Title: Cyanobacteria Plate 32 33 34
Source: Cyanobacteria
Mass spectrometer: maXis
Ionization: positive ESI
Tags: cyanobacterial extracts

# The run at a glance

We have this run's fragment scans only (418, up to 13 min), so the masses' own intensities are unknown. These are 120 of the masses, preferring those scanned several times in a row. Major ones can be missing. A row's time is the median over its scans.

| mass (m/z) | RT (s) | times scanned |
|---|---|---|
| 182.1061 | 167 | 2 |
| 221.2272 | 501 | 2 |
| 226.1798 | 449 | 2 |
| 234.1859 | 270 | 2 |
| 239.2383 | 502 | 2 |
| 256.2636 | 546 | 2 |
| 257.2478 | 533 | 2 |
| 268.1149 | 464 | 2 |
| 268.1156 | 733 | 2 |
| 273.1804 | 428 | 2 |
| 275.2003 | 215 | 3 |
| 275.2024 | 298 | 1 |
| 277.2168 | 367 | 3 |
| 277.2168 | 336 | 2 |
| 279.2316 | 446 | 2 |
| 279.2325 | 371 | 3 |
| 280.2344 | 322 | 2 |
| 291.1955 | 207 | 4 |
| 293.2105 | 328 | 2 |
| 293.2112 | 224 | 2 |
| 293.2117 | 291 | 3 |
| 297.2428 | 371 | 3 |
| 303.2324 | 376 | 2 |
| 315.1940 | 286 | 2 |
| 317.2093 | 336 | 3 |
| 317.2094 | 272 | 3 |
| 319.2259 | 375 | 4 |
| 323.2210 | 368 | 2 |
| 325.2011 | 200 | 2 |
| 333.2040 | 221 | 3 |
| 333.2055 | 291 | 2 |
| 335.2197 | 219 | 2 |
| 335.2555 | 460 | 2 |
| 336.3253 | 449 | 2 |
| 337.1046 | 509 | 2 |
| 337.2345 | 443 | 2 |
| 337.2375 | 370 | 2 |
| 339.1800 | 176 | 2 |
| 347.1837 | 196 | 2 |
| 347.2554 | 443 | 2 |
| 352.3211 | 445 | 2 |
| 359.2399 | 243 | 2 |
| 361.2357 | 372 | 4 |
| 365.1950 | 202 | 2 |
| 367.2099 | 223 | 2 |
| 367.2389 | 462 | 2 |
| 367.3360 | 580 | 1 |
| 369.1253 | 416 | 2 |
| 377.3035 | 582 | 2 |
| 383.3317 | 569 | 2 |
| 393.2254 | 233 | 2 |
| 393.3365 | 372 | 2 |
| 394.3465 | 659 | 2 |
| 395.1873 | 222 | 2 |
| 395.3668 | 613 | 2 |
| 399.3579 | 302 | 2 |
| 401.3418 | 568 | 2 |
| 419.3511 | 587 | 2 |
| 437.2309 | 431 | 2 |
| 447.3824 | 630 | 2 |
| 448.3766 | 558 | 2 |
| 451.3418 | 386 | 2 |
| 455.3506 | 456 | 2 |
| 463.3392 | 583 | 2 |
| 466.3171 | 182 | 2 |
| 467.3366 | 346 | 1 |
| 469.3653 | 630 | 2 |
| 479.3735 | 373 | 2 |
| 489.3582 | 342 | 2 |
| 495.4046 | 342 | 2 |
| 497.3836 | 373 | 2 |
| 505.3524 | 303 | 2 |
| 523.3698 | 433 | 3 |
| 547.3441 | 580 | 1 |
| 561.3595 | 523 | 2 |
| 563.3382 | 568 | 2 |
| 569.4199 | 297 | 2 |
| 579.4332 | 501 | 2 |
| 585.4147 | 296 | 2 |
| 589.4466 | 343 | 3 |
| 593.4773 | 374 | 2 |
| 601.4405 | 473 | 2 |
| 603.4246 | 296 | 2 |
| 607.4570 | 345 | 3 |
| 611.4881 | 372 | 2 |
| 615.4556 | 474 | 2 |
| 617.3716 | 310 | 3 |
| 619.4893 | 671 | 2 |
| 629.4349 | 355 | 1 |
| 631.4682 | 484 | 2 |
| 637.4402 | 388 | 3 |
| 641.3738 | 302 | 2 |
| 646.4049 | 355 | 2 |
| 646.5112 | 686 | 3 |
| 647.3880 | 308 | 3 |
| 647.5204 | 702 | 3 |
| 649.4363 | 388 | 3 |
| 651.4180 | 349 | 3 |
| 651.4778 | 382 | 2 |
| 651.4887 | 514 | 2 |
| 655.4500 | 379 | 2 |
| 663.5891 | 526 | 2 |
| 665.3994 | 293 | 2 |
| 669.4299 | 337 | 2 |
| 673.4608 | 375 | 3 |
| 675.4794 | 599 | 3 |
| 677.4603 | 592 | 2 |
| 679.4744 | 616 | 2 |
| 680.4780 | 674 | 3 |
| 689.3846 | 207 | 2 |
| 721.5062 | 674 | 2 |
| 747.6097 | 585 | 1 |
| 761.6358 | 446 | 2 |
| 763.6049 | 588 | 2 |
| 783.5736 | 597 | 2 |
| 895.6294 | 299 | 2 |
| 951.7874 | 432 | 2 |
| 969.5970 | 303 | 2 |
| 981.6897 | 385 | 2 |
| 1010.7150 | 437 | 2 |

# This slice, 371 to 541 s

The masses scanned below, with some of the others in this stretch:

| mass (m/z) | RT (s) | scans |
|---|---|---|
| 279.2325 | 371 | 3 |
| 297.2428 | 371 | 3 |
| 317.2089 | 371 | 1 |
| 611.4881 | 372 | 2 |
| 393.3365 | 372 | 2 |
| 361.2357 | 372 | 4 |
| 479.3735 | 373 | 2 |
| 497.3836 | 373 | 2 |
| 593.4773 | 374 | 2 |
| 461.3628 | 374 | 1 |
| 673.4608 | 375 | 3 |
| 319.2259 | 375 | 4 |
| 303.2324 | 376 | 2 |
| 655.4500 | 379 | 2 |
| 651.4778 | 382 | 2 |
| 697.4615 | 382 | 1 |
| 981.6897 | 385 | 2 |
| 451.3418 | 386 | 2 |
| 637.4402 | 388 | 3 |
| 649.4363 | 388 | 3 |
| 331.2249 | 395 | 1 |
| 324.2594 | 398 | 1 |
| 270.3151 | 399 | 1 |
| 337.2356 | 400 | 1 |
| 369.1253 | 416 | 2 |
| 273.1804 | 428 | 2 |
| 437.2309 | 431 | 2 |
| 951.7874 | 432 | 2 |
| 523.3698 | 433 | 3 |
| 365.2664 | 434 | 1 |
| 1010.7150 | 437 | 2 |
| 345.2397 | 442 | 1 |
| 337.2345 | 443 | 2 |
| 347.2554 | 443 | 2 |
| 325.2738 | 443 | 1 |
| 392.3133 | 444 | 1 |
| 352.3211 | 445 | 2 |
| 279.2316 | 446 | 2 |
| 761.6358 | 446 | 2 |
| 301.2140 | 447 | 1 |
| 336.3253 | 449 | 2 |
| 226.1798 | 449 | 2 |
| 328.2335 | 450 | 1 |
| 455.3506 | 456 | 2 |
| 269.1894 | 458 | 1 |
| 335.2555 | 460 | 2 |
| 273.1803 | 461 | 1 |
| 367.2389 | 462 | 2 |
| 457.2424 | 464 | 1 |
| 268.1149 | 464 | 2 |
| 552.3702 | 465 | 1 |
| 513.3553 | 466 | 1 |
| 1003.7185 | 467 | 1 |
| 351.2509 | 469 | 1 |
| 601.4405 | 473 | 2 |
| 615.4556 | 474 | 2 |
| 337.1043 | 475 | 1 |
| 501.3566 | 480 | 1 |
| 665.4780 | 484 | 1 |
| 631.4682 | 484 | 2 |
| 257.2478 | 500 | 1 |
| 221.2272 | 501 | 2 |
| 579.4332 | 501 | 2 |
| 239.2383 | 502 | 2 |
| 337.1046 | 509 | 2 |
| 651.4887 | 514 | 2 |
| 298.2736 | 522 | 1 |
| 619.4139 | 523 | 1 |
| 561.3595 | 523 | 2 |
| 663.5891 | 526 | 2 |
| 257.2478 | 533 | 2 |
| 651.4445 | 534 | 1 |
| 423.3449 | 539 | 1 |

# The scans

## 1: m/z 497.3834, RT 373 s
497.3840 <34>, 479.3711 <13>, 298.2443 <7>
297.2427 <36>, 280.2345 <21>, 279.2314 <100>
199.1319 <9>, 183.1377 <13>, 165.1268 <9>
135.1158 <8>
Best ion formula, uncertain: C29H53O6+. Estimated probability 0.58.
Assigned peaks:
  m/z 135.1158 C10H15+
  m/z 165.1268 C11H17O+
  m/z 183.1377 C11H19O2+
  m/z 199.1319 C11H19O3+
  m/z 279.2314 C18H31O2+
  m/z 297.2427 C18H33O3+
  m/z 479.3711 C29H51O5+ loss of H2O
  m/z 497.3840 C29H53O6+ (precursor)

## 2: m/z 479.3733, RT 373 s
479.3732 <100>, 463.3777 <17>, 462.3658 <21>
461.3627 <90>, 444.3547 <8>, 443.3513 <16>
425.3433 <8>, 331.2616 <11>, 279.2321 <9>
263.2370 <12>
Ion formula C29H51O5+; adduct and structure open. Estimated probability 0.98.
Assigned peaks:
  m/z 263.2370 C18H31O+
  m/z 279.2321 C18H31O2+
  m/z 331.2616 C22H35O2+
  m/z 425.3433 C29H45O2+ loss of 3 H2O
  m/z 443.3513 C29H47O3+ loss of 2 H2O
  m/z 461.3627 C29H49O4+ loss of H2O
  m/z 479.3732 C29H51O5+ (precursor)

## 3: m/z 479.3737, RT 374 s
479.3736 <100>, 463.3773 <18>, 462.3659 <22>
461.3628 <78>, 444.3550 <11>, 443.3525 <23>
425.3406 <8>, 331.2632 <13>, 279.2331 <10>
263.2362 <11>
Ion formula C29H51O5+; adduct and structure open. Estimated probability 0.98.
Assigned peaks:
  m/z 263.2362 C18H31O+
  m/z 279.2331 C18H31O2+
  m/z 331.2632 C22H35O2+
  m/z 425.3406 C29H45O2+ loss of 3 H2O
  m/z 443.3525 C29H47O3+ loss of 2 H2O
  m/z 461.3628 C29H49O4+ loss of H2O
  m/z 479.3736 C29H51O5+ (precursor)

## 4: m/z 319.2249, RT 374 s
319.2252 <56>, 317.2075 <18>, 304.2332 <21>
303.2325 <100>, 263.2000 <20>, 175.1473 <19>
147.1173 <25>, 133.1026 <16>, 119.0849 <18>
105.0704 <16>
Best ion formula, uncertain: C20H31O3+. Another ion of the same compound would help confirm this.

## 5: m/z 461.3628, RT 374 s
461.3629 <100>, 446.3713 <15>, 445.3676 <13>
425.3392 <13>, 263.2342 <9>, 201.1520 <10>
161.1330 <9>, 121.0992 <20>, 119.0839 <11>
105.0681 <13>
Ion formula C29H49O4+; adduct and structure open. Another ion of the same compound would help confirm this.

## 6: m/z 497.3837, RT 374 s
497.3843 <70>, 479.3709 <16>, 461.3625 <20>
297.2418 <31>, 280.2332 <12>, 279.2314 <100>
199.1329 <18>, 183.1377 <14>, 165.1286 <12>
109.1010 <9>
Best ion formula, uncertain: C29H53O6+. Estimated probability 0.58.
Assigned peaks:
  m/z 109.1010 C8H13+
  m/z 183.1377 C11H19O2+
  m/z 199.1329 C11H19O3+
  m/z 279.2314 C18H31O2+
  m/z 297.2418 C18H33O3+
  m/z 461.3625 C29H49O4+ loss of 2 H2O
  m/z 479.3709 C29H51O5+ loss of H2O
  m/z 497.3843 C29H53O6+ (precursor)

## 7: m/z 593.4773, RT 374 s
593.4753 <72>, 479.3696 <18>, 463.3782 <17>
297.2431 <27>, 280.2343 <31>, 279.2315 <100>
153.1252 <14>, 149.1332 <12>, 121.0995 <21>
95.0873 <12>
Ion formula C36H65O6+; adduct and structure open. Estimated probability 0.93.
Assigned peaks:
  m/z 149.1332 C11H17+
  m/z 279.2315 C18H31O2+
  m/z 297.2431 C18H33O3+
  m/z 463.3782 C29H51O4+
  m/z 479.3696 C29H51O5+
  m/z 593.4753 C36H65O6+ (precursor)

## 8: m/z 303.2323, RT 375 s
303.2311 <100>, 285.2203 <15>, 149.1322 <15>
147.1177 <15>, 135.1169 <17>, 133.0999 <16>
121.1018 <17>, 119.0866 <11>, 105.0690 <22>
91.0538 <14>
Ion formula C20H31O2+; adduct and structure open. Estimated probability 1.00.
Assigned peaks:
  m/z 91.0538 C7H7+
  m/z 105.0690 C8H9+
  m/z 121.1018 C9H13+
  m/z 135.1169 C10H15+
  m/z 147.1177 C11H15+
  m/z 149.1322 C11H17+
  m/z 285.2203 C20H29O+ loss of H2O
  m/z 303.2311 C20H31O2+ (precursor)

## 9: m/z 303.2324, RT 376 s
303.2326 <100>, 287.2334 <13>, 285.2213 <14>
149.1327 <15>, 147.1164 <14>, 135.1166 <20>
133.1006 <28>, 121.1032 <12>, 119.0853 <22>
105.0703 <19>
Ion formula C20H31O2+; adduct and structure open. Estimated probability 1.00.
Assigned peaks:
  m/z 105.0703 C8H9+
  m/z 119.0853 C9H11+
  m/z 133.1006 C10H13+
  m/z 135.1166 C10H15+
  m/z 147.1164 C11H15+
  m/z 149.1327 C11H17+
  m/z 285.2213 C20H29O+ loss of H2O
  m/z 303.2326 C20H31O2+ (precursor)

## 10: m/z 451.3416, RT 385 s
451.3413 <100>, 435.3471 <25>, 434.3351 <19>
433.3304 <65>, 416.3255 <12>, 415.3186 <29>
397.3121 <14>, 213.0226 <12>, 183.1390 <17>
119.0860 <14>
Ion formula C27H47O5+; adduct and structure open. Estimated probability 0.98.
Assigned peaks:
  m/z 119.0860 C9H11+
  m/z 183.1390 C11H19O2+
  m/z 397.3121 C27H41O2+ loss of 3 H2O
  m/z 415.3186 C27H43O3+ loss of 2 H2O
  m/z 416.3255 C27H44O3+•
  m/z 433.3304 C27H45O4+ loss of H2O
  m/z 451.3413 C27H47O5+ (precursor)

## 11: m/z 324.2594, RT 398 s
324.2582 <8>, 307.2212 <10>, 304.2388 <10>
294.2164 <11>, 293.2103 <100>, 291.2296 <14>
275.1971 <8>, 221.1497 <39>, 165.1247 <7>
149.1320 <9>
Formula: undetermined. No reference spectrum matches.

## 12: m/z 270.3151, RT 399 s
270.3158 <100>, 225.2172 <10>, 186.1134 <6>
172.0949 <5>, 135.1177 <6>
Best ion formula, uncertain: C18H40N+.

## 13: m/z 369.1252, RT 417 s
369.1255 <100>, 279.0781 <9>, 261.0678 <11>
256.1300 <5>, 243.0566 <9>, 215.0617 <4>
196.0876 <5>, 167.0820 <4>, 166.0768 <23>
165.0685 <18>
C21H22O4P+; most likely C21H21O4P as [M+H]+. No structure assigned. Estimated probability 0.97. Class: Organic phosphoric acids and derivatives.
Assigned peaks:
  m/z 165.0685 C6H14O3P+
  m/z 166.0768 C13H10+•
  m/z 196.0876 C14H12O+•
  m/z 261.0678 C14H14O3P+
  m/z 279.0781 C14H16O4P+ loss of C7H6
  m/z 369.1255 C21H22O4P+ (precursor)
Possible structures for C21H21O4P [M+H]+ (probability):
  Tri-o-tolyl phosphate, Cc1ccccc1OP(=O)(Oc1ccccc1C)Oc1ccccc1C, p=0.21
  Tris(4-methylphenyl) phosphate, Cc1ccc(OP(=O)(Oc2ccc(C)cc2)Oc2ccc(C)cc2)cc1, p=0.15
  Tri-m-Tolyl Phosphate, Cc1cccc(OP(=O)(Oc2cccc(C)c2)Oc2cccc(C)c2)c1, p=0.11
  Cc1ccc(OP(=O)(Oc2cccc(C)c2)Oc2cccc(C)c2)cc1, p=0.03
  not listed, p=0.50

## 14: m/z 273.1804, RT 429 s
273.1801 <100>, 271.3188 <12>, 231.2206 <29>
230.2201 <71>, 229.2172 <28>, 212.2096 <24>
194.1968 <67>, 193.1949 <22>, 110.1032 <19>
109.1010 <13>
Fragments with one fitting formula: 109.1010 C8H13+. Formula: undetermined. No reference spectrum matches.

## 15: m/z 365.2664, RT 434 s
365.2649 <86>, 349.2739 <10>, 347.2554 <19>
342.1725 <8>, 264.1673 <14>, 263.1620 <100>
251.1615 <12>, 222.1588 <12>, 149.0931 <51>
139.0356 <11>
Neutral losses: H2O to 347.2554. Tentative formulas, best first: C20H38NaO4+ 0.11. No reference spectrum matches.

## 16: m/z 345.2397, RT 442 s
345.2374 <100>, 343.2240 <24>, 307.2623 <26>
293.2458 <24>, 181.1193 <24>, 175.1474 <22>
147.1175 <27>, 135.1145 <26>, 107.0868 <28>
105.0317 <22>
Best ion formula, uncertain: C20H34NaO3+. Estimated probability 0.64.
Assigned peaks:
  m/z 105.0317 C5H6NaO+
  m/z 147.1175 C11H15+
  m/z 175.1474 C13H19+
  m/z 181.1193 C9H18NaO2+
  m/z 345.2374 C20H34NaO3+ (precursor)

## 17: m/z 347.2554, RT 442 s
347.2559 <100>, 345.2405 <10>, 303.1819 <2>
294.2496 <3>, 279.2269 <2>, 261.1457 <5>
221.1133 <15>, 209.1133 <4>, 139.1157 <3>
[M+Na]+ of C20H36O3; a weak lead is CC(CCC1C(C)(O)CCC2C(C)(C)CCCC21C)CC(=O)O or something close to it. Another ion of the same compound would help confirm this. Estimated probability 0.54.
Assigned peaks:
  m/z 209.1133 C10H18NaO3+
  m/z 221.1133 C11H18NaO3+
  m/z 261.1457 C14H22NaO3+ loss of C6H14
  m/z 347.2559 C20H36NaO3+ (precursor)

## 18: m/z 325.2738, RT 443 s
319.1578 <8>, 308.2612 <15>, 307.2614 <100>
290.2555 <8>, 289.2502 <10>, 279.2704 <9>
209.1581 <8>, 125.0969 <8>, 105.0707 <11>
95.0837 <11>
Appears at about the same time as scan 17, and together they fit one molecule, C20H36O3, as [M+Na]+ there and [M+H]+ here. [M+H]+ of C20H36O3; a weak lead is CC(CCC1C(C)(O)CCC2C(C)(C)CCCC21C)CC(=O)O or something close to it. Estimated probability 0.58.
Assigned peaks:
  m/z 105.0707 C8H9+
  m/z 125.0969 C8H13O+
  m/z 307.2614 C20H35O2+ loss of H2O
Possible structures for C20H36O3 [M+H]+ (probability):
  CC(CCC1C(C)(O)CCC2C(C)(C)CCCC21C)CC(=O)O, p=0.43
  not listed, p=0.57

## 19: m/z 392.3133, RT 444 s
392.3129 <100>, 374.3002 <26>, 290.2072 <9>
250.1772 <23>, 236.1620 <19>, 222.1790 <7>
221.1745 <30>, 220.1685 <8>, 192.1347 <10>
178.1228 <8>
Tentative formulas, best first: C22H43NNaO3+ 0.13. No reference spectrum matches.

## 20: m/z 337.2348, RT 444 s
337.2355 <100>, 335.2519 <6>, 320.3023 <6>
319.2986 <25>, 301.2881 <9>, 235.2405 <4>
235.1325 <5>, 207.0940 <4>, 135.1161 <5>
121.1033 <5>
Fragments with one fitting formula: 135.1161 C10H15+. Formula: undetermined. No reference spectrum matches.

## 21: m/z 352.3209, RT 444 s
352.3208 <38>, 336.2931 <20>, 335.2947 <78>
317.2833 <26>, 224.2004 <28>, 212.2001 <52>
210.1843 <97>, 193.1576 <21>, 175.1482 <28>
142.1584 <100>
C22H42NO2+; most likely C22H41NO2 as [M+H]+. No structure assigned. Estimated probability 0.74.
Assigned peaks:
  m/z 142.1584 C9H20N+
  m/z 175.1482 C13H19+
  m/z 193.1576 C13H21O+
  m/z 210.1843 C13H24NO+
  m/z 212.2001 C13H26NO+
  m/z 224.2004 C14H26NO+
  m/z 317.2833 C22H37O+ loss of H2O + NH3
  m/z 335.2947 C22H39O2+ loss of NH3
  m/z 352.3208 C22H42NO2+ (precursor)

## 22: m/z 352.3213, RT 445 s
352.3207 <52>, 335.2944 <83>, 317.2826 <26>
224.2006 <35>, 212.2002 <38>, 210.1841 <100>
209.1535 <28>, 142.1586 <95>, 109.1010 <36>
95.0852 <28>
C22H42NO2+; most likely C22H41NO2 as [M+H]+. No structure assigned. Estimated probability 0.74.
Assigned peaks:
  m/z 95.0852 C7H11+
  m/z 109.1010 C8H13+
  m/z 142.1586 C9H20N+
  m/z 209.1535 C13H21O2+
  m/z 210.1841 C13H24NO+
  m/z 212.2002 C13H26NO+
  m/z 224.2006 C14H26NO+
  m/z 317.2826 C22H37O+ loss of H2O + NH3
  m/z 335.2944 C22H39O2+ loss of NH3
  m/z 352.3207 C22H42NO2+ (precursor)

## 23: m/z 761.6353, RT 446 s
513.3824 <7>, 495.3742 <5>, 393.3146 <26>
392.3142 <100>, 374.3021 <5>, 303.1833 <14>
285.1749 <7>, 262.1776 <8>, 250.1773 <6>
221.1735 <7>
Ion formula C44H86N2NaO6+; adduct and structure open. Estimated probability 0.90.
Assigned peaks:
  m/z 221.1735 C11H25O4+
  m/z 250.1773 C13H25NNaO2+
  m/z 262.1776 C14H25NNaO2+
  m/z 374.3021 C22H41NNaO2+
  m/z 495.3742 C26H52N2NaO5+

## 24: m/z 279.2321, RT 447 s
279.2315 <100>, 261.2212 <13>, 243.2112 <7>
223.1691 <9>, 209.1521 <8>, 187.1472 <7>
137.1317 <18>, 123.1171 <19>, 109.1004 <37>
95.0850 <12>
Ion formula C18H31O2+; adduct and structure open. Estimated probability 1.00.
Assigned peaks:
  m/z 95.0850 C7H11+
  m/z 109.1004 C8H13+
  m/z 123.1171 C9H15+
  m/z 137.1317 C10H17+
  m/z 209.1521 C13H21O2+ loss of C5H10
  m/z 223.1691 C14H23O2+ loss of C4H8
  m/z 243.2112 C18H27+ loss of 2 H2O
  m/z 261.2212 C18H29O+ loss of H2O
  m/z 279.2315 C18H31O2+ (precursor)

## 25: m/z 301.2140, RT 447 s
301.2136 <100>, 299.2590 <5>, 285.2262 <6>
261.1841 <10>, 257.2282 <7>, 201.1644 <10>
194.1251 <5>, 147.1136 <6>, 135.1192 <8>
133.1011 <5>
Best ion formula, uncertain: C18H30NaO2+.

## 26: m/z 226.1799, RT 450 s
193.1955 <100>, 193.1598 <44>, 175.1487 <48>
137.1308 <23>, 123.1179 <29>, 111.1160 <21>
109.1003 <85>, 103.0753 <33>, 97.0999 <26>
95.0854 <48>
Best ion formula, uncertain: C13H24NO2+.

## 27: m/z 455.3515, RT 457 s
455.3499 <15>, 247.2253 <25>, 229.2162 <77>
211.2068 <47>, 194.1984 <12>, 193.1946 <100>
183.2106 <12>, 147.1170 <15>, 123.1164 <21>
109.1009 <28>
Tentative formulas, best first: C30H47O3+ 0.69. If C30H47O3+: fragments: 247.2253 C14H31O3+, 229.2162 C14H29O2+, 211.2068 C14H27O+, 193.1946 C14H25+, 183.2106 C13H27+, 147.1170 C11H15+, 123.1164 C9H15+, 109.1009 C8H13+. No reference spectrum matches.

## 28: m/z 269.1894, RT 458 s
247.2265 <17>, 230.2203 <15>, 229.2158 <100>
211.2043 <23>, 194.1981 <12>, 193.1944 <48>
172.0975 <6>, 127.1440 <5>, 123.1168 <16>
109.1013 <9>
Fragments with one fitting formula: 123.1168 C9H15+, 109.1013 C8H13+. Formula: undetermined. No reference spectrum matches.

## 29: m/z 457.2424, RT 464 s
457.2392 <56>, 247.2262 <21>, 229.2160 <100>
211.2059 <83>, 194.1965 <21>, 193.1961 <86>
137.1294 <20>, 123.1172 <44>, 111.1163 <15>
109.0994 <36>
Fragments with one fitting formula: 123.1172 C9H15+, 111.1163 C8H15+. Formula: undetermined. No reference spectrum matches.

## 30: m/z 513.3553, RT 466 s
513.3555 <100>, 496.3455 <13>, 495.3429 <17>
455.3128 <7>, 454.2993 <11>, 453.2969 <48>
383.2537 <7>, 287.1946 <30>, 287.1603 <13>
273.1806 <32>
Neutral losses: H2O to 495.3429. Tentative formulas, best first: C27H49N2O7+ 0.37. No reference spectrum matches.

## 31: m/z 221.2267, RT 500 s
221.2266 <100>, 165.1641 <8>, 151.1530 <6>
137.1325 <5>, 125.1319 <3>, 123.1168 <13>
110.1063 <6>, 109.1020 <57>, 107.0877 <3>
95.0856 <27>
Ion formula C16H29+; adduct and structure open. Estimated probability 0.92.
Assigned peaks:
  m/z 95.0856 C7H11+
  m/z 109.1020 C8H13+
  m/z 123.1168 C9H15+ loss of C7H14
  m/z 125.1319 C9H17+ loss of C7H12
  m/z 137.1325 C10H17+ loss of C6H12
  m/z 165.1641 C12H21+ loss of C4H8
  m/z 221.2266 C16H29+ (precursor)

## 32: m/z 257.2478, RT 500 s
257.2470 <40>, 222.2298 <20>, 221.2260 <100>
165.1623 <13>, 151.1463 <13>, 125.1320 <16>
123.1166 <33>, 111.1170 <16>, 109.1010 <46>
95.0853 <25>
Ion formula C16H33O2+; adduct and structure open. Estimated probability 1.00.
Assigned peaks:
  m/z 95.0853 C7H11+
  m/z 109.1010 C8H13+
  m/z 111.1170 C8H15+
  m/z 123.1166 C9H15+
  m/z 125.1320 C9H17+
  m/z 221.2260 C16H29+ loss of 2 H2O
  m/z 257.2470 C16H33O2+ (precursor)

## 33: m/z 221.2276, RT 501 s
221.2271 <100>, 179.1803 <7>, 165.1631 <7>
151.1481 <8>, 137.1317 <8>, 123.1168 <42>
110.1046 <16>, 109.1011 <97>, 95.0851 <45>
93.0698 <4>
Ion formula C16H29+; adduct and structure open. Estimated probability 0.92.
Assigned peaks:
  m/z 93.0698 C7H9+
  m/z 95.0851 C7H11+
  m/z 109.1011 C8H13+
  m/z 123.1168 C9H15+ loss of C7H14
  m/z 137.1317 C10H17+ loss of C6H12
  m/z 151.1481 C11H19+ loss of C5H10
  m/z 165.1631 C12H21+ loss of C4H8
  m/z 179.1803 C13H23+ loss of C3H6
  m/z 221.2271 C16H29+ (precursor)

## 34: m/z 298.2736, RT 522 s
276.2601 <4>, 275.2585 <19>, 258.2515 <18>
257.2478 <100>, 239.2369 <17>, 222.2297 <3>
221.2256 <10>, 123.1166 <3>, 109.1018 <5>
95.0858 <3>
Ion formula C18H36NO2+; adduct and structure open. Estimated probability 0.95.
Assigned peaks:
  m/z 109.1018 C8H13+
  m/z 221.2256 C16H29+ loss of C2H7NO2
  m/z 239.2369 C16H31O+ loss of C2H5NO
  m/z 257.2478 C16H33O2+ loss of C2H3N

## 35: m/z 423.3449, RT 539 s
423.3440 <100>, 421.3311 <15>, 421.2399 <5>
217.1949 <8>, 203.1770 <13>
Best ion formula, uncertain: C24H48NaO4+. Estimated probability 0.52.
Assigned peaks:
  m/z 217.1949 C16H25+
  m/z 423.3440 C24H48NaO4+ (precursor)

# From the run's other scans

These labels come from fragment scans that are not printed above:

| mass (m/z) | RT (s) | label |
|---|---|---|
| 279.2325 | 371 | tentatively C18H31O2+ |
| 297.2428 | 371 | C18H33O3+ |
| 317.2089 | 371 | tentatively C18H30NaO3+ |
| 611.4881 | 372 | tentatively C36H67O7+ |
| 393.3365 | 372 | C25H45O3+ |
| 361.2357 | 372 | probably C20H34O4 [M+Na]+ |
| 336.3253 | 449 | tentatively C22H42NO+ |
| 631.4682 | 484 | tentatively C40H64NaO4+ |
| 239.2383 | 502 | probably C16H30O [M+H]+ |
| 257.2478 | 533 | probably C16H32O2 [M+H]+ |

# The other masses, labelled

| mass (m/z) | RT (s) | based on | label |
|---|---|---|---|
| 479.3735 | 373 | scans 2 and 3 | C29H51O5+ |
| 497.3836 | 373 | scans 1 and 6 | tentatively C29H53O6+ |
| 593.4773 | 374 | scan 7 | C36H65O6+ |
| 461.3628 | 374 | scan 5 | probably C29H49O4+ |
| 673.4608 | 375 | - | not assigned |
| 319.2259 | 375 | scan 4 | tentatively C20H31O3+ |
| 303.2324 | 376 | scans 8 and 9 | C20H31O2+ |
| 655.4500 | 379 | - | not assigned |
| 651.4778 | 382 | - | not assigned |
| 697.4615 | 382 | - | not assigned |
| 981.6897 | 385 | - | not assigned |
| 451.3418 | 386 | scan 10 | C27H47O5+ |
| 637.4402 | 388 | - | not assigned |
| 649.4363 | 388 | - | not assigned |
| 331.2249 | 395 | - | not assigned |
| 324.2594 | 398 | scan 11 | not assigned |
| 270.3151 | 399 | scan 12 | tentatively C18H40N+ |
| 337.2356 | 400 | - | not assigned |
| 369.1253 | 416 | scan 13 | probably C21H21O4P [M+H]+ |
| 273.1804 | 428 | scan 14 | not assigned |
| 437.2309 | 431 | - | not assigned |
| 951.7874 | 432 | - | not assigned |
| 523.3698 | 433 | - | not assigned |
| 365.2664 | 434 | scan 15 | not assigned |
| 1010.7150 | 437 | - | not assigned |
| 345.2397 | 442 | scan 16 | tentatively C20H34NaO3+ |
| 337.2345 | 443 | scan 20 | not assigned |
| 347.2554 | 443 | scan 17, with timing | probably [M+Na]+ of the molecule that gives 325.2738 (tentatively CC(CCC1C(C)(O)CCC2C(C)(C)CCCC21C)CC(=O)O or an isomer) |
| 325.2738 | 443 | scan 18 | tentatively CC(CCC1C(C)(O)CCC2C(C)(C)CCCC21C)CC(=O)O or an isomer, C20H36O3 [M+H]+ |
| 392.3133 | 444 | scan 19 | not assigned |
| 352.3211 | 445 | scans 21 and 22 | probably C22H41NO2 [M+H]+ |
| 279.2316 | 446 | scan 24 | C18H31O2+ |
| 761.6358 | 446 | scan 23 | C44H86N2NaO6+ |
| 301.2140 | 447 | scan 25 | tentatively C18H30NaO2+ |
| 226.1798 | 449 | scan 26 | tentatively C13H24NO2+ |
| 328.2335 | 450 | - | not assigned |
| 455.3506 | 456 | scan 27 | not assigned |
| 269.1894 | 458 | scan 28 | not assigned |
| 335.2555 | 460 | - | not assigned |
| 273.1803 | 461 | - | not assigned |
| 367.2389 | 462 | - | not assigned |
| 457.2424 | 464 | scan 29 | not assigned |
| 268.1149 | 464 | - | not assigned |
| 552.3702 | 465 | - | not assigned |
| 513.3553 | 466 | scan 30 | not assigned |
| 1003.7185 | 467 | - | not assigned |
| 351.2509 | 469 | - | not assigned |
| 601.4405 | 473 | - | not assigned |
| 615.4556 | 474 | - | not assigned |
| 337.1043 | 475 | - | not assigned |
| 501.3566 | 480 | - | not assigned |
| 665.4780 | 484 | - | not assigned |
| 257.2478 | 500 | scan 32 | C16H33O2+ |
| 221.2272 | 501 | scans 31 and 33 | C16H29+ |
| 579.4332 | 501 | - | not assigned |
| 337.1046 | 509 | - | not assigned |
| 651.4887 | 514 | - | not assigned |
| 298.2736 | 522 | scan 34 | C18H36NO2+ |
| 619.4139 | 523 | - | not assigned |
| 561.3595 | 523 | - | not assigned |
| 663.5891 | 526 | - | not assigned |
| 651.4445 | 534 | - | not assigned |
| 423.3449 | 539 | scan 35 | tentatively C24H48NaO4+ |

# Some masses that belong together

- At 443 s, 2 masses probably come from one molecule, tentatively CC(CCC1C(C)(O)CCC2C(C)(C)CCCC21C)CC(=O)O or an isomer (C20H36O3): 325.2738 [M+H]+ and 347.2554 [M+Na]+.